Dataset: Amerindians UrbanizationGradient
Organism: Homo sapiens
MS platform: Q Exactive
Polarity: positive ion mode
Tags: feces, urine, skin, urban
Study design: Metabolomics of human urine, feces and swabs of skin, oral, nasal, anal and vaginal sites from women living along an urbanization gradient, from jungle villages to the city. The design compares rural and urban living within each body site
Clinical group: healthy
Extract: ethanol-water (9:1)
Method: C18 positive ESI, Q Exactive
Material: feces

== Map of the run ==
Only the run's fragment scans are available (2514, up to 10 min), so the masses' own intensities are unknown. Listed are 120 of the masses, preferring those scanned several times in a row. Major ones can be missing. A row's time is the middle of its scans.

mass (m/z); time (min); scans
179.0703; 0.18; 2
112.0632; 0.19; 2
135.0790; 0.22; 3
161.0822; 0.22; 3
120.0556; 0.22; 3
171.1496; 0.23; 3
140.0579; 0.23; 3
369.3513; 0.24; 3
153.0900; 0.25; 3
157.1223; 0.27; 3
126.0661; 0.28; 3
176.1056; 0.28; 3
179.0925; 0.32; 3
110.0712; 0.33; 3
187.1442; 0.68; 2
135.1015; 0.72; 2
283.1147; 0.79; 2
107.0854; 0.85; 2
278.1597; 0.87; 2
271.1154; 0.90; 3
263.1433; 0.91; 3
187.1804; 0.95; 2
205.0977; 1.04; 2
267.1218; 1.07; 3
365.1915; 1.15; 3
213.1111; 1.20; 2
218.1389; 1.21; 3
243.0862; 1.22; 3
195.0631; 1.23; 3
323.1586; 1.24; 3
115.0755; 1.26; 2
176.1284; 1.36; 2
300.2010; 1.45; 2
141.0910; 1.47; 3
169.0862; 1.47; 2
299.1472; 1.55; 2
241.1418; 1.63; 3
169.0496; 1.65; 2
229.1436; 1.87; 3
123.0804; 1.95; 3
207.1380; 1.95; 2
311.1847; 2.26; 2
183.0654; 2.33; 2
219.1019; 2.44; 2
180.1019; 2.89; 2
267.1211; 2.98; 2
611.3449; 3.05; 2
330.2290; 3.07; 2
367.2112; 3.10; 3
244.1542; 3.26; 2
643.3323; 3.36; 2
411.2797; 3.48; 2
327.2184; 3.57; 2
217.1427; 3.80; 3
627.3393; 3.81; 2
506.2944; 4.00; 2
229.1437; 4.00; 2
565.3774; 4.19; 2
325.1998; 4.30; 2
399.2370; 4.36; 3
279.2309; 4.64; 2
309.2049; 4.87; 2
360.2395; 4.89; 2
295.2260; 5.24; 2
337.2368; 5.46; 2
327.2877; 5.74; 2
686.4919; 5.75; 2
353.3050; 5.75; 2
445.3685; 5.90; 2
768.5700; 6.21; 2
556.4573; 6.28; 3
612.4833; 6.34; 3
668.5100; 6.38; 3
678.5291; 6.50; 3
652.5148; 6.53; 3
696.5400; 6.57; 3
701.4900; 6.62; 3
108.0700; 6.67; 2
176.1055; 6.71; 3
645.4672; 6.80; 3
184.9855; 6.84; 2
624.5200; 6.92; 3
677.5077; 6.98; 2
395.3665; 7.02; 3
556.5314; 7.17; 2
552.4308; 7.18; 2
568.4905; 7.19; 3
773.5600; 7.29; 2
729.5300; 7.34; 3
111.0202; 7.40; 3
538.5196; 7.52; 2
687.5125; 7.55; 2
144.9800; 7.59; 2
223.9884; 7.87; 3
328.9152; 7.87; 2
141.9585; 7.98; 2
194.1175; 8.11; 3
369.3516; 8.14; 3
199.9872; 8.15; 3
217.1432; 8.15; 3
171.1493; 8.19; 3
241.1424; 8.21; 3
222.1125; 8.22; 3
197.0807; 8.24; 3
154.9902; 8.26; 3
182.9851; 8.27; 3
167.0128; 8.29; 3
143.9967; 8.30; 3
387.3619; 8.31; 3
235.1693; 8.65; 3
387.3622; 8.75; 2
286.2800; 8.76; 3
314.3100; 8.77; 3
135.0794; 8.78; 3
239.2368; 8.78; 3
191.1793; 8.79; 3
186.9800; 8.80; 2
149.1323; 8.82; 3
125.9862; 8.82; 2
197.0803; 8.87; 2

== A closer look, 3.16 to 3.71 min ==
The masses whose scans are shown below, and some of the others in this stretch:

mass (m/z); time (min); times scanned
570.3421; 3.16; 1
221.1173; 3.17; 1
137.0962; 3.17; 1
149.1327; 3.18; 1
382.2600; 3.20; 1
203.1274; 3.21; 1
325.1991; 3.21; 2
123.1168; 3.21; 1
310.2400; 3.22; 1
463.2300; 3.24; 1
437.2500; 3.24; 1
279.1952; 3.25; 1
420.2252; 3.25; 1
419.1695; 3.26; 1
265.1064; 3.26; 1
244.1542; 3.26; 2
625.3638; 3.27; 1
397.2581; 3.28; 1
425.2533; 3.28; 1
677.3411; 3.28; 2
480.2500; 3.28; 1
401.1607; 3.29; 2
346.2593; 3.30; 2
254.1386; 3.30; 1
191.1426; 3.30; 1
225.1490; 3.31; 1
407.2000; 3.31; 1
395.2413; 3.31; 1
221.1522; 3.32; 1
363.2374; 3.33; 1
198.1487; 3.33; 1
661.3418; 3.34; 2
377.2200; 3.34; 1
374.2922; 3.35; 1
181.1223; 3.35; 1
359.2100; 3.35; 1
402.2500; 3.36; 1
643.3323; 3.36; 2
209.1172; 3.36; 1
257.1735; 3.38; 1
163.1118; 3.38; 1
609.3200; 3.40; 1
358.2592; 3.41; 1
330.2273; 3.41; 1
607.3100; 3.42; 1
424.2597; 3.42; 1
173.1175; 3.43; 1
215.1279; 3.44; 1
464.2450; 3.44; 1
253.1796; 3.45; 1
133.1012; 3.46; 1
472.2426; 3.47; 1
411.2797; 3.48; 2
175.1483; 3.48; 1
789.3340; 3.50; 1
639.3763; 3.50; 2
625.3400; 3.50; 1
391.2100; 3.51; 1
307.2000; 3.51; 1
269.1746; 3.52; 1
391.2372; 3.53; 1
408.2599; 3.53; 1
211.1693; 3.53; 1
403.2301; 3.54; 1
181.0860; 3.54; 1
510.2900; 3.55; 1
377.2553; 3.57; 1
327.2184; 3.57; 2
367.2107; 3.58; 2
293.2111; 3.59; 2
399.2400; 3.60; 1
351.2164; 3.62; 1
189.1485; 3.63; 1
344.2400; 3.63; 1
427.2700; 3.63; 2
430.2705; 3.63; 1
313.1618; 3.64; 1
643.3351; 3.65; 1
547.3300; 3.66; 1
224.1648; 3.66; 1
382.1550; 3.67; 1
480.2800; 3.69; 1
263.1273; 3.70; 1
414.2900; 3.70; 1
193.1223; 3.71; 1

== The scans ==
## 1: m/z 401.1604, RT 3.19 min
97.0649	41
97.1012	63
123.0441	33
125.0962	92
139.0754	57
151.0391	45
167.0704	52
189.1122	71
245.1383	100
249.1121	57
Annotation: Tentative composition C22H25O7+. A better scan would help confirm this.
Fragment ions: 97.0649 C6H9O+; 97.1012 C7H13+; 123.0441 C7H7O2+; 139.0754 C8H11O2+; 151.0391 C8H7O3+; 167.0704 C9H11O3+; 189.1122 C9H17O4+; 249.1121 C14H17O4+

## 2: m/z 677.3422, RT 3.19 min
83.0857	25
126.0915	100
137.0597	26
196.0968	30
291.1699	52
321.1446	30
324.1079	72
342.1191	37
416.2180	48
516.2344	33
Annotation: Small ions: 126.0915 C7H12NO+, 83.0857 C6H11+. Formula: undetermined. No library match.

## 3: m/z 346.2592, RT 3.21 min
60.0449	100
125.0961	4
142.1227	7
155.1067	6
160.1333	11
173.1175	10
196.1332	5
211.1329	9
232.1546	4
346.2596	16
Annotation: Tentative composition C18H36NO5+. A better scan would help confirm this.
Fragment ions: 155.1067 C9H15O2+; 160.1333 C8H18NO2+; 173.1175 C9H17O3+; 232.1546 C11H22NO4+; 346.2596 C18H36NO5+ precursor

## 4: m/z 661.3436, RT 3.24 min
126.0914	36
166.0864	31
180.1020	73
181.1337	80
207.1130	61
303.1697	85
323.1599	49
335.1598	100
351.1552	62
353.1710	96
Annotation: Tentative composition C33H49N4O10+. A better scan would help confirm this.
Fragment ions: 126.0914 C7H12NO+; 166.0864 C9H12NO2+; 180.1020 C10H14NO2+; 181.1337 C10H17N2O+; 207.1130 C11H15N2O2+; 303.1697 C17H23N2O3+; 323.1599 C16H23N2O5+; 335.1598 C17H23N2O5+; 351.1552 C17H23N2O6+; 353.1710 C17H25N2O6+

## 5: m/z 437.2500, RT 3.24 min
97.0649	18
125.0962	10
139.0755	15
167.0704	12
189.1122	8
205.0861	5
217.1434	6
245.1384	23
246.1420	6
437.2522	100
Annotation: Small ions: 97.0649 C6H9O+. Tentative formulas, best first: C19H37N2O9+, score 0.09. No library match.

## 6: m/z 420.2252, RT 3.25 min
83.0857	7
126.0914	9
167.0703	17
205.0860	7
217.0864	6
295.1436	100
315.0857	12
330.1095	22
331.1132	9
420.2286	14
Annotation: Small ions: 126.0914 C7H12NO+, 83.0857 C6H11+. Formula: undetermined. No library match.

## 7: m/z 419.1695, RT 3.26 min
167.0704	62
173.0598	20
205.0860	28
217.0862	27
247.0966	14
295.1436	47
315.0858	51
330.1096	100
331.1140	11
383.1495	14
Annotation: Likely syringaresinol, COc1cc(C2OCC3C(c4cc(OC)c(O)c(OC)c4)OCC23)cc(OC)c1O or a close isomer (C22H26O8, [M+H]+).
Fragment ions: 167.0704 C9H11O3+; 173.0598 C11H9O2+; 205.0860 C12H13O3+; 217.0862 C13H13O3+; 247.0966 C14H15O4+; 315.0858 C17H15O6+; 330.1096 C18H18O6+•; 383.1495 C22H23O6+ (2 H2O lost)
Structure candidates for C22H26O8 [M+H]+, most likely first: syringaresinol, COc1cc(C2OCC3C(c4cc(OC)c(O)c(OC)c4)OCC23)cc(OC)c1O, p=0.33; not listed, p=0.67

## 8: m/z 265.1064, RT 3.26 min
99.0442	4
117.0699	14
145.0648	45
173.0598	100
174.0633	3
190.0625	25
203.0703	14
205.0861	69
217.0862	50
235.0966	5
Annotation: Ion formula C14H17O5+; adduct and structure open.
Fragment ions: 117.0699 C9H9+; 145.0648 C10H9O+; 173.0598 C11H9O2+ (C3H8O3 lost); 190.0625 C11H10O3+•; 203.0703 C12H11O3+ (C2H6O2 lost); 205.0861 C12H13O3+ (C2H4O2 lost); 217.0862 C13H13O3+ (CH4O2 lost); 235.0966 C13H15O4+ (CH2O lost)

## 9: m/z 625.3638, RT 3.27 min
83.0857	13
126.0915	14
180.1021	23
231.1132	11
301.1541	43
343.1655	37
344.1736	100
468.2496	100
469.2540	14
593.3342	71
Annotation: Ion C34H49N4O7+, likely [M+H]+ of C34H48N4O7; structure open. Class: Tetrapyrroles and derivatives.
Fragment ions: 83.0857 C6H11+; 126.0915 C7H12NO+; 180.1021 C10H14NO2+; 231.1132 C13H15N2O2+; 301.1541 C17H21N2O3+; 343.1655 C19H23N2O4+; 344.1736 C19H24N2O4+•; 468.2496 C26H34N3O5+; 593.3342 C33H45N4O6+ (CH4O lost)

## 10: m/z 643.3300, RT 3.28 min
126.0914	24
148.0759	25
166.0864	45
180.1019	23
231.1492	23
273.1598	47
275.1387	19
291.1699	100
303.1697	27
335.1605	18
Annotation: Tentative composition C33H47N4O9+. A better scan would help confirm this.
Fragment ions: 126.0914 C7H12NO+; 148.0759 C9H10NO+; 166.0864 C9H12NO2+; 180.1019 C10H14NO2+; 231.1492 C14H19N2O+; 273.1598 C16H21N2O2+; 275.1387 C15H19N2O3+; 291.1699 C16H23N2O3+; 303.1697 C17H23N2O3+; 335.1605 C17H23N2O5+

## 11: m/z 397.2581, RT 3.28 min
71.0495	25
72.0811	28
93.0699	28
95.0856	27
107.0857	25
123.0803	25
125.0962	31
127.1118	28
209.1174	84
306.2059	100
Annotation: Small ions: 127.1118 C8H15O+, 107.0857 C8H11+, 95.0856 C7H11+, 93.0699 C7H9+, 72.0811 C4H10N+, 71.0495 C4H7O+. Formula: undetermined. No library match.

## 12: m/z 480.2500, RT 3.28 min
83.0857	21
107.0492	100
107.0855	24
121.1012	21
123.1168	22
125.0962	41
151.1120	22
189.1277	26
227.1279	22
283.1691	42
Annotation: Small ions: 151.1120 C10H15O+, 123.1168 C9H15+, 107.0855 C8H11+, 107.0492 C7H7O+, 83.0857 C6H11+. Tentative formulas, best first: C25H39NO6P+, score 0.30. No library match.

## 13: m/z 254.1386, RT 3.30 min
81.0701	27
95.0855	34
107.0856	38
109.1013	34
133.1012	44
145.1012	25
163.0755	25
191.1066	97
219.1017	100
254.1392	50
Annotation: Ion formula C13H20NO4+; adduct and structure open.
Fragment ions: 81.0701 C6H9+; 95.0855 C7H11+; 107.0856 C8H11+; 109.1013 C8H13+; 145.1012 C11H13+; 163.0755 C10H11O2+ (C3H9NO2 lost); 191.1066 C12H15O2+ (CH5NO2 lost); 219.1017 C13H15O3+ (H2O + NH3 lost); 254.1392 C13H20NO4+ precursor

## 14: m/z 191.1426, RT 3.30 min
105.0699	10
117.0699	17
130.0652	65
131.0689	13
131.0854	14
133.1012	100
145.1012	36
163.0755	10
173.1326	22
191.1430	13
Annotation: Ion formula C13H19O+; adduct and structure open.
Fragment ions: 105.0699 C8H9+ (C5H10O lost); 117.0699 C9H9+ (C4H10O lost); 131.0854 C10H11+ (C3H8O lost); 145.1012 C11H13+ (C2H6O lost); 173.1326 C13H17+ (H2O lost); 191.1430 C13H19O+ precursor

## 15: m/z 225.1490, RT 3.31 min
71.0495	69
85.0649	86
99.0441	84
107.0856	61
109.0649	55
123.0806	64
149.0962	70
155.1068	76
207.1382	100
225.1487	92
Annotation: Ion formula C13H21O3+; adduct and structure open.
Fragment ions: 71.0495 C4H7O+; 85.0649 C5H9O+; 99.0441 C5H7O2+; 107.0856 C8H11+; 109.0649 C7H9O+; 149.0962 C10H13O+ (C3H8O2 lost); 155.1068 C9H15O2+ (C4H6O lost); 207.1382 C13H19O2+ (H2O lost); 225.1487 C13H21O3+ precursor

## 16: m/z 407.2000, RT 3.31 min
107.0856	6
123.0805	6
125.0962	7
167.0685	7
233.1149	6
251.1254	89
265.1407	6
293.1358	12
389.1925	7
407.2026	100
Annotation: Small ions: 107.0856 C8H11+. Formula: undetermined. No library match.

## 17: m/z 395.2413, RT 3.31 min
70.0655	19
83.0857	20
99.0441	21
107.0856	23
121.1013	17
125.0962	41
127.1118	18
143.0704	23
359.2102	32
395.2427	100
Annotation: Small ions: 143.0704 C7H11O3+, 127.1118 C8H15O+, 107.0856 C8H11+, 99.0441 C5H7O2+, 83.0857 C6H11+, 70.0655 C4H8N+. Formula: undetermined. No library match.

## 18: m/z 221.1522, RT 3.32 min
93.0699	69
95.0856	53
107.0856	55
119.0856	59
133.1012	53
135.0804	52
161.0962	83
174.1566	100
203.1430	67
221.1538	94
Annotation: Ion formula C14H21O2+; adduct and structure open. A better scan would help confirm this.
Fragment ions: 93.0699 C7H9+; 95.0856 C7H11+; 107.0856 C8H11+; 119.0856 C9H11+; 135.0804 C9H11O+ (C5H10O lost); 161.0962 C11H13O+ (C3H8O lost); 203.1430 C14H19O+ (H2O lost); 221.1538 C14H21O2+ precursor

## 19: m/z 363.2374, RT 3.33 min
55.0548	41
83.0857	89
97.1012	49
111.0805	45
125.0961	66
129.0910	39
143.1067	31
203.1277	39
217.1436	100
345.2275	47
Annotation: Tentative composition C18H35O7+.
Fragment ions: 55.0548 C4H7+; 83.0857 C6H11+; 97.1012 C7H13+; 111.0805 C7H11O+; 129.0910 C7H13O2+; 143.1067 C8H15O2+; 203.1277 C10H19O4+; 217.1436 C11H21O4+; 345.2275 C18H33O6+ (H2O lost)

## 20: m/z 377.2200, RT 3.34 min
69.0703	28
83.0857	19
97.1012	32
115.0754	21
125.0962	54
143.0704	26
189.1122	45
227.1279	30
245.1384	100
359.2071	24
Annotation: Tentative formulas, best first: C17H34N2O5P+, score 0.58. If right, neutral C17H33N2O5P, [M+H]+. Assuming C17H34N2O5P+: assigned product ions: 115.0754 C6H11O2+, 97.1012 C7H13+, 83.0857 C6H11+, 69.0703 C5H9+. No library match.

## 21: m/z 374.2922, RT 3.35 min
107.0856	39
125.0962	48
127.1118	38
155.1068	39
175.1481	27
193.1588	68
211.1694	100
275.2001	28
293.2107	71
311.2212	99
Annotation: Small ions: 155.1068 C9H15O2+, 127.1118 C8H15O+, 107.0856 C8H11+. Formula: undetermined. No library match.

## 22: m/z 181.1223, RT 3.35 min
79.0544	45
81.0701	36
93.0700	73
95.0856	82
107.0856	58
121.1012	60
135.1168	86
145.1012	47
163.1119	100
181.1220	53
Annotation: Tentative: Dihydroactinidiolide (C11H16O2, [M+H]+), CC1(C)CCCC2(C)OC(=O)C=C12, or a close isomer. Compound class: Organoheterocyclic compounds > Benzofurans.
Fragment ions: 79.0544 C6H7+; 81.0701 C6H9+; 93.0700 C7H9+ (C4H8O2 lost); 95.0856 C7H11+ (C4H6O2 lost); 107.0856 C8H11+ (C3H6O2 lost); 135.1168 C10H15+ (CH2O2 lost); 145.1012 C11H13+ (2 H2O lost); 163.1119 C11H15O+ (H2O lost); 181.1220 C11H17O2+ precursor

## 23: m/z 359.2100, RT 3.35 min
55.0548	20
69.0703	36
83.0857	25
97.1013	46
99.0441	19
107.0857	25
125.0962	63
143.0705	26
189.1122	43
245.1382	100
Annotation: Small ions: 143.0705 C7H11O3+, 107.0857 C8H11+, 99.0441 C5H7O2+, 97.1013 C7H13+, 83.0857 C6H11+, 69.0703 C5H9+, 55.0548 C4H7+. Formula: undetermined. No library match.

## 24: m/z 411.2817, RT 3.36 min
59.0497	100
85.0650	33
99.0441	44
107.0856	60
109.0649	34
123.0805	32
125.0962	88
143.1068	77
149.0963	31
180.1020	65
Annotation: Small ions: 149.0963 C10H13O+, 143.1068 C8H15O2+, 109.0649 C7H9O+, 107.0856 C8H11+, 99.0441 C5H7O2+, 85.0650 C5H9O+, 59.0497 C3H7O+. Formula: undetermined. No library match.

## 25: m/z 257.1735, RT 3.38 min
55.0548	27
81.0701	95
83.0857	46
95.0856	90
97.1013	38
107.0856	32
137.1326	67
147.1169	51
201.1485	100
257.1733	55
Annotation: Small ions: 137.1326 C10H17+, 107.0856 C8H11+, 97.1013 C7H13+, 95.0856 C7H11+, 83.0857 C6H11+, 81.0701 C6H9+, 55.0548 C4H7+. Formula: undetermined. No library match.

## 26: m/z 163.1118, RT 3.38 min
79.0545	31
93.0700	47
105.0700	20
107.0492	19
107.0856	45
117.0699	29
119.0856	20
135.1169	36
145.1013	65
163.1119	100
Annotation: Appears at about the same time as scan 22, and together they fit one molecule, C11H16O2, as [M+H]+ there and [M+H-H2O]+ here. The ion is then C11H15O+.
Fragment ions: 79.0545 C6H7+ (C5H8O lost); 93.0700 C7H9+ (C4H6O lost); 105.0700 C8H9+ (C3H6O lost); 107.0492 C7H7O+ (C4H8 lost); 107.0856 C8H11+ (C3H4O lost); 117.0699 C9H9+ (C2H6O lost); 119.0856 C9H11+ (C2H4O lost); 135.1169 C10H15+ (CO lost); 145.1013 C11H13+ (H2O lost); 163.1119 C11H15O+ precursor

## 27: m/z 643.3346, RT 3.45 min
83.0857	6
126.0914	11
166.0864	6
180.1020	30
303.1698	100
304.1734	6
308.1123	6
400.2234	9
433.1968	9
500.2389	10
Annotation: Ion C33H47N4O9+, likely [M+H]+ of C33H46N4O9; structure open.
Fragment ions: 83.0857 C6H11+; 126.0914 C7H12NO+; 166.0864 C9H12NO2+; 180.1020 C10H14NO2+; 303.1698 C17H23N2O3+; 308.1123 C15H18NO6+; 400.2234 C22H30N3O4+; 433.1968 C22H29N2O7+; 500.2389 C26H34N3O7+

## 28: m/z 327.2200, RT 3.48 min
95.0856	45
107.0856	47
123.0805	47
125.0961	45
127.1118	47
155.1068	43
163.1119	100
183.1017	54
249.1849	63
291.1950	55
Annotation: Small ions: 163.1119 C11H15O+, 127.1118 C8H15O+, 107.0856 C8H11+, 95.0856 C7H11+. Formula: undetermined. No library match.

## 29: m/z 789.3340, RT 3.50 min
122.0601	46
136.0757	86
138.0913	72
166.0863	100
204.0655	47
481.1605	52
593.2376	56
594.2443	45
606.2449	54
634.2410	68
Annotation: Ion C41H49N4O12+, likely [M+H]+ of C41H48N4O12; structure open. Class: Tetrapyrroles and derivatives.
Fragment ions: 122.0601 C7H8NO+; 136.0757 C8H10NO+; 138.0913 C8H12NO+; 166.0863 C9H12NO2+; 204.0655 C11H10NO3+; 481.1605 C25H25N2O8+; 594.2443 C31H36N3O9+; 606.2449 C32H36N3O9+

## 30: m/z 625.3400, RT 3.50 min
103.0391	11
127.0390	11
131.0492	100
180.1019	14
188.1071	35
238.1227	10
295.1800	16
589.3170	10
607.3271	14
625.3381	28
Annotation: Small ions: 103.0391 C4H7O3+. Tentative formulas, best first: C35H50N2O6P+, score 0.12. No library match.

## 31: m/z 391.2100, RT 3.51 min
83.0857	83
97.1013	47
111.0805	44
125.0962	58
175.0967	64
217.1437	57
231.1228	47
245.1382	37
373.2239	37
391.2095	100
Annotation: Ion formula C22H31O6+; adduct and structure open.
Fragment ions: 83.0857 C6H11+; 97.1013 C7H13+; 111.0805 C7H11O+; 175.0967 C8H15O4+; 217.1437 C11H21O4+; 231.1228 C11H19O5+; 245.1382 C12H21O5+; 391.2095 C22H31O6+ precursor

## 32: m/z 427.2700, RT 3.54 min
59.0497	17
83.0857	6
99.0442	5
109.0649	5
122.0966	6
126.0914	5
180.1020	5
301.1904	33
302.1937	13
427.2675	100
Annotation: Small ions: 126.0914 C7H12NO+, 122.0966 C8H12N+, 109.0649 C7H9O+, 99.0442 C5H7O2+, 83.0857 C6H11+, 59.0497 C3H7O+. Formula: undetermined. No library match.

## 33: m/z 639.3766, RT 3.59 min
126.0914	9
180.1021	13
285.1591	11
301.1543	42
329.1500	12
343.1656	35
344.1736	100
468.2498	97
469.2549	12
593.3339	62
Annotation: Tentative composition C35H51N4O7+.
Fragment ions: 126.0914 C7H12NO+; 180.1021 C10H14NO2+; 285.1591 C17H21N2O2+; 301.1543 C17H21N2O3+; 329.1500 C18H21N2O4+; 343.1656 C19H23N2O4+; 344.1736 C19H24N2O4+•; 468.2498 C26H34N3O5+; 593.3339 C33H45N4O6+ (C2H6O lost)

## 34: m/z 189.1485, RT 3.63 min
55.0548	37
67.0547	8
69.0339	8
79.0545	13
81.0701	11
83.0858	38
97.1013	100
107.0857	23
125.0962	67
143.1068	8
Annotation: Ion C10H21O3+, likely [M+H]+ of C10H20O3; structure open. Class: Fatty Acyls.
Fragment ions: 55.0548 C4H7+; 67.0547 C5H7+; 69.0339 C4H5O+; 79.0545 C6H7+; 81.0701 C6H9+; 83.0858 C6H11+; 97.1013 C7H13+ (C3H8O3 lost); 107.0857 C8H11+; 143.1068 C8H15O2+ (C2H6O lost)

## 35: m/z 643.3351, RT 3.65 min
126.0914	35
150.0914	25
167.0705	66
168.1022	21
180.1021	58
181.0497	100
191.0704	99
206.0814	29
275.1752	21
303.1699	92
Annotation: Tentative composition C33H47N4O9+. A better scan would help confirm this.
Fragment ions: 126.0914 C7H12NO+; 150.0914 C9H12NO+; 167.0705 C9H11O3+; 168.1022 C9H14NO2+; 180.1021 C10H14NO2+; 181.0497 C9H9O4+; 191.0704 C11H11O3+; 206.0814 C11H12NO3+; 275.1752 C16H23N2O2+; 303.1699 C17H23N2O3+

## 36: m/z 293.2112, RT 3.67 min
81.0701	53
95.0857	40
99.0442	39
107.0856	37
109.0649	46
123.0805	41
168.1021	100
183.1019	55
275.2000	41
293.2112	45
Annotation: Ion C18H29O3+, likely [M+H]+ of C18H28O3; structure open.
Fragment ions: 81.0701 C6H9+; 95.0857 C7H11+; 99.0442 C5H7O2+; 107.0856 C8H11+; 109.0649 C7H9O+; 183.1019 C10H15O3+; 275.2000 C18H27O2+ (H2O lost); 293.2112 C18H29O3+ precursor

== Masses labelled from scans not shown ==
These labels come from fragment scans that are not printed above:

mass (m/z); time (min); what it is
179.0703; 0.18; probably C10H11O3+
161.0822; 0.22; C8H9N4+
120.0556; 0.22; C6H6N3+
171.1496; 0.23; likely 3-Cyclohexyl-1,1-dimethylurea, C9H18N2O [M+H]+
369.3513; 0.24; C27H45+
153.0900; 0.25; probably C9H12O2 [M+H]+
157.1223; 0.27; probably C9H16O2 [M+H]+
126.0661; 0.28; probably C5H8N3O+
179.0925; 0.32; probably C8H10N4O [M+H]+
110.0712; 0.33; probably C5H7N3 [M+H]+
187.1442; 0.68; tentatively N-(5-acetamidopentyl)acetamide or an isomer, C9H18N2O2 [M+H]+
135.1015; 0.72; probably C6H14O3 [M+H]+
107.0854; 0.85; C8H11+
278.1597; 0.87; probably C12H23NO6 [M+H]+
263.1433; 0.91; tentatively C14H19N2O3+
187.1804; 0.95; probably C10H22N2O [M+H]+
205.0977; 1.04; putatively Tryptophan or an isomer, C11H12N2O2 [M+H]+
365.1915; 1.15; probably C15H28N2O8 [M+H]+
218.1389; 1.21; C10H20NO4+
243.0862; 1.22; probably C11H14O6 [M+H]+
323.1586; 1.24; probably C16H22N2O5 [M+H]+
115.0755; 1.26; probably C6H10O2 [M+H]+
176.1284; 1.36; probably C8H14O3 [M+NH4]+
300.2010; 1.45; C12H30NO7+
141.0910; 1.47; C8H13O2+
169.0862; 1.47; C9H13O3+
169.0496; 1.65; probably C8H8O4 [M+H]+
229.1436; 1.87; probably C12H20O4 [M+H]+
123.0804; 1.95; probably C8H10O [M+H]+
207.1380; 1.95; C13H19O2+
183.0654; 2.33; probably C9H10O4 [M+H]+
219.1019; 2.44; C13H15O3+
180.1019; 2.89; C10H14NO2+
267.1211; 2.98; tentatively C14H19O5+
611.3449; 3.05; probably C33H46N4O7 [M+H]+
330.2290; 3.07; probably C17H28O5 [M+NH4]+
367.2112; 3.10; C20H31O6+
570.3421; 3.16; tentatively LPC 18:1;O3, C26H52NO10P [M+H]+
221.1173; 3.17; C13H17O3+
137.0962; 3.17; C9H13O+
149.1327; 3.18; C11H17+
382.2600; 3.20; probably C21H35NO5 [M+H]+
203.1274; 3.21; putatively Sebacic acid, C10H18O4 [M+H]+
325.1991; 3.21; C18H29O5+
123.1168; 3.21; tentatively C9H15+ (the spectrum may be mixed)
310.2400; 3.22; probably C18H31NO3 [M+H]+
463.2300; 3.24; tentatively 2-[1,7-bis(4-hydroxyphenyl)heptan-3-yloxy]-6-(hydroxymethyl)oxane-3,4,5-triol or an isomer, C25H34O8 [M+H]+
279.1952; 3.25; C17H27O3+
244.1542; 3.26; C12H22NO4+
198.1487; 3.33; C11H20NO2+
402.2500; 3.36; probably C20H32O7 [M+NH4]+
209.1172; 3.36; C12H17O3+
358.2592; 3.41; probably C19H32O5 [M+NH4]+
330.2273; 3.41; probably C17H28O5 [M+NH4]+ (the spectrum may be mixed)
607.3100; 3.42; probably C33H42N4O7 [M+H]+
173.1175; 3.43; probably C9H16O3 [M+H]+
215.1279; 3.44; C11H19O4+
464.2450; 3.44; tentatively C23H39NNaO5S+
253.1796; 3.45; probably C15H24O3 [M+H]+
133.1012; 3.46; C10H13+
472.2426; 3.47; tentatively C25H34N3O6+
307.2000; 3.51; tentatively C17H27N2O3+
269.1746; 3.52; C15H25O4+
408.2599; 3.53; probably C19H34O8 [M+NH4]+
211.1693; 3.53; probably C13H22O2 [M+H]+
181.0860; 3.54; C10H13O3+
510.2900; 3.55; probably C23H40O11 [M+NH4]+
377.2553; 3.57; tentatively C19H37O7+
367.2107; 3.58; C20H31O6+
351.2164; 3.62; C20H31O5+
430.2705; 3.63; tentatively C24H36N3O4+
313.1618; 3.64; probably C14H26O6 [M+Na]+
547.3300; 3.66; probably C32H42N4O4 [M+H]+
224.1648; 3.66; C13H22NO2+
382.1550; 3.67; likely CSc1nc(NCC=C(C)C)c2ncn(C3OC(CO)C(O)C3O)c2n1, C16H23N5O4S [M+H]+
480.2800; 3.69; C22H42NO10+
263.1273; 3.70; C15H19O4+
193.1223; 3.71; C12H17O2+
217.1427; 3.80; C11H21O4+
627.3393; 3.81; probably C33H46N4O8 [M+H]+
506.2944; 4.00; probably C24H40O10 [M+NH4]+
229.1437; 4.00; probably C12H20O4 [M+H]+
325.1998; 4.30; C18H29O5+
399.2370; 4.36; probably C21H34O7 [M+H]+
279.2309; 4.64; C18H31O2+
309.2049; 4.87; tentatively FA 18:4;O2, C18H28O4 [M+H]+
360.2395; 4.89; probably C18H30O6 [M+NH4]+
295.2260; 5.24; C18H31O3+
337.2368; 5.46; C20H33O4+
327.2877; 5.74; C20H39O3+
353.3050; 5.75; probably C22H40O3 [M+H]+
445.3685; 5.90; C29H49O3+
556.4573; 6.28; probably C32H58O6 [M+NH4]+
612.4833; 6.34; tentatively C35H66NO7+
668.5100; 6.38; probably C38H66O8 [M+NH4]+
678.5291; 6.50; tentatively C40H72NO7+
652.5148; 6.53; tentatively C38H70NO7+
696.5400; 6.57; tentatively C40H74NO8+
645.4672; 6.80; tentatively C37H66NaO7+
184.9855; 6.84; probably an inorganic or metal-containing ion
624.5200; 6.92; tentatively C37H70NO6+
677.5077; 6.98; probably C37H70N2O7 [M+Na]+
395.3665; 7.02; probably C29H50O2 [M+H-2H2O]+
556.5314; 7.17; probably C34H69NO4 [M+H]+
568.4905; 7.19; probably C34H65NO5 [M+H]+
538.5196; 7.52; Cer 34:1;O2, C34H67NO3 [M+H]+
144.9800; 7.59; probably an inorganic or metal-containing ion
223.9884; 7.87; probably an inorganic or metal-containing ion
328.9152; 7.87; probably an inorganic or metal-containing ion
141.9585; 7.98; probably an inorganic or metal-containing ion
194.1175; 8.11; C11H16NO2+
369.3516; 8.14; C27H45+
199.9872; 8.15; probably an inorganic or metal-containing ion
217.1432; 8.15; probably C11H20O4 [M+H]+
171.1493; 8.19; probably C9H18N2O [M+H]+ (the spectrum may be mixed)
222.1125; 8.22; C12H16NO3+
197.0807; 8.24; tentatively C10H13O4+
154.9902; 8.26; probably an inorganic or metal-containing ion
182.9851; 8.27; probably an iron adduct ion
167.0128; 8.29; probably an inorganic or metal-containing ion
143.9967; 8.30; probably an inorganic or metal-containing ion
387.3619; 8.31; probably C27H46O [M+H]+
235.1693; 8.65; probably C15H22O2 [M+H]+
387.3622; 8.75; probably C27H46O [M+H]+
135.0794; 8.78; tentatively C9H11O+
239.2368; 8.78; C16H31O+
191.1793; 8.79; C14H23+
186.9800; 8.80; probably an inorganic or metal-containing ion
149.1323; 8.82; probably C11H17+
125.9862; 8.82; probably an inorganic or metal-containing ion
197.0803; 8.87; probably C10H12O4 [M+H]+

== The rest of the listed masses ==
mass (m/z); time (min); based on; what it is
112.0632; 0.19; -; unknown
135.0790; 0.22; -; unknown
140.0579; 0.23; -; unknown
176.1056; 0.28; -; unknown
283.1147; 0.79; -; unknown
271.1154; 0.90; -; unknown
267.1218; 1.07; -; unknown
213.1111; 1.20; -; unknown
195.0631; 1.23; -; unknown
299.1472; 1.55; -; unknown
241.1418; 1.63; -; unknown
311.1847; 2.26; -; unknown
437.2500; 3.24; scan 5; unknown
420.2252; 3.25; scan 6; unknown
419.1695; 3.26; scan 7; likely syringaresinol or an isomer, C22H26O8 [M+H]+
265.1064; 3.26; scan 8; C14H17O5+
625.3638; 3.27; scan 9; probably C34H48N4O7 [M+H]+
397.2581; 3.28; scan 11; unknown
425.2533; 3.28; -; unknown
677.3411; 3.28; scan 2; unknown
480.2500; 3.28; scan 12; unknown
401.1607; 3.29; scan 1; tentatively C22H25O7+
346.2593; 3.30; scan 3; tentatively C18H36NO5+
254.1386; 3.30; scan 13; C13H20NO4+
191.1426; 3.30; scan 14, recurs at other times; C13H19O+ (perhaps background, or a peak's tail)
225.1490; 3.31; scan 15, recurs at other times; C13H21O3+ (perhaps background, or a peak's tail)
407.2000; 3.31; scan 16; unknown
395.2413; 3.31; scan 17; unknown
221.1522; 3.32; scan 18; probably C14H21O2+
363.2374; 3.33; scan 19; tentatively C18H35O7+
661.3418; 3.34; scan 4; tentatively C33H49N4O10+
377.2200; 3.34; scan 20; unknown
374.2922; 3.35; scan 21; unknown
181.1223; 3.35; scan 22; tentatively Dihydroactinidiolide or an isomer, C11H16O2 [M+H]+
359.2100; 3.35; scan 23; unknown
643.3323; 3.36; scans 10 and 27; probably C33H46N4O9 [M+H]+
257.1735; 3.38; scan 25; unknown
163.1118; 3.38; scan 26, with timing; probably [M+H-H2O]+ of the molecule that gives 181.1223 (tentatively Dihydroactinidiolide or an isomer)
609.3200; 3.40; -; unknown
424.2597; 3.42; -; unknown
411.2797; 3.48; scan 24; unknown
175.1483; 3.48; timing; probably [M+H-2H2O]+ of the molecule that gives 211.1693 (C13H22O2)
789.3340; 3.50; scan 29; probably C41H48N4O12 [M+H]+
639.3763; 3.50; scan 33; tentatively C35H51N4O7+
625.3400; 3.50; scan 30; unknown
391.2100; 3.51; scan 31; C22H31O6+
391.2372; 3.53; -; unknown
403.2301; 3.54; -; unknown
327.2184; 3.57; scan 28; unknown
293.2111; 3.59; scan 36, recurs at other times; probably C18H28O3 [M+H]+ (perhaps background, or a peak's tail)
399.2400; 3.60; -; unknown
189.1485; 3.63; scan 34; probably C10H20O3 [M+H]+
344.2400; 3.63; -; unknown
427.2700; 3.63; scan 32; unknown
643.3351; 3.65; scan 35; tentatively C33H47N4O9+
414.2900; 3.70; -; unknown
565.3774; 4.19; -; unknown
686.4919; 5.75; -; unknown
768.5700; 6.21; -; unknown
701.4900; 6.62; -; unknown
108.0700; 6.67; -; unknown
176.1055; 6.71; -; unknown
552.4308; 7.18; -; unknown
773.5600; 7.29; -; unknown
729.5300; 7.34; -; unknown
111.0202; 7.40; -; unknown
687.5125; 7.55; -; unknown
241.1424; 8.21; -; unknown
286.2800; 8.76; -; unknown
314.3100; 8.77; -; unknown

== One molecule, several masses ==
- At 3.35 min, 2 masses probably come from one molecule, tentatively Dihydroactinidiolide or an isomer (C11H16O2): 181.1223 [M+H]+ and 163.1118 [M+H-H2O]+.
- At 3.53 min, 2 masses probably come from one molecule, C13H22O2: 211.1693 [M+H]+ and 175.1483 [M+H-2H2O]+.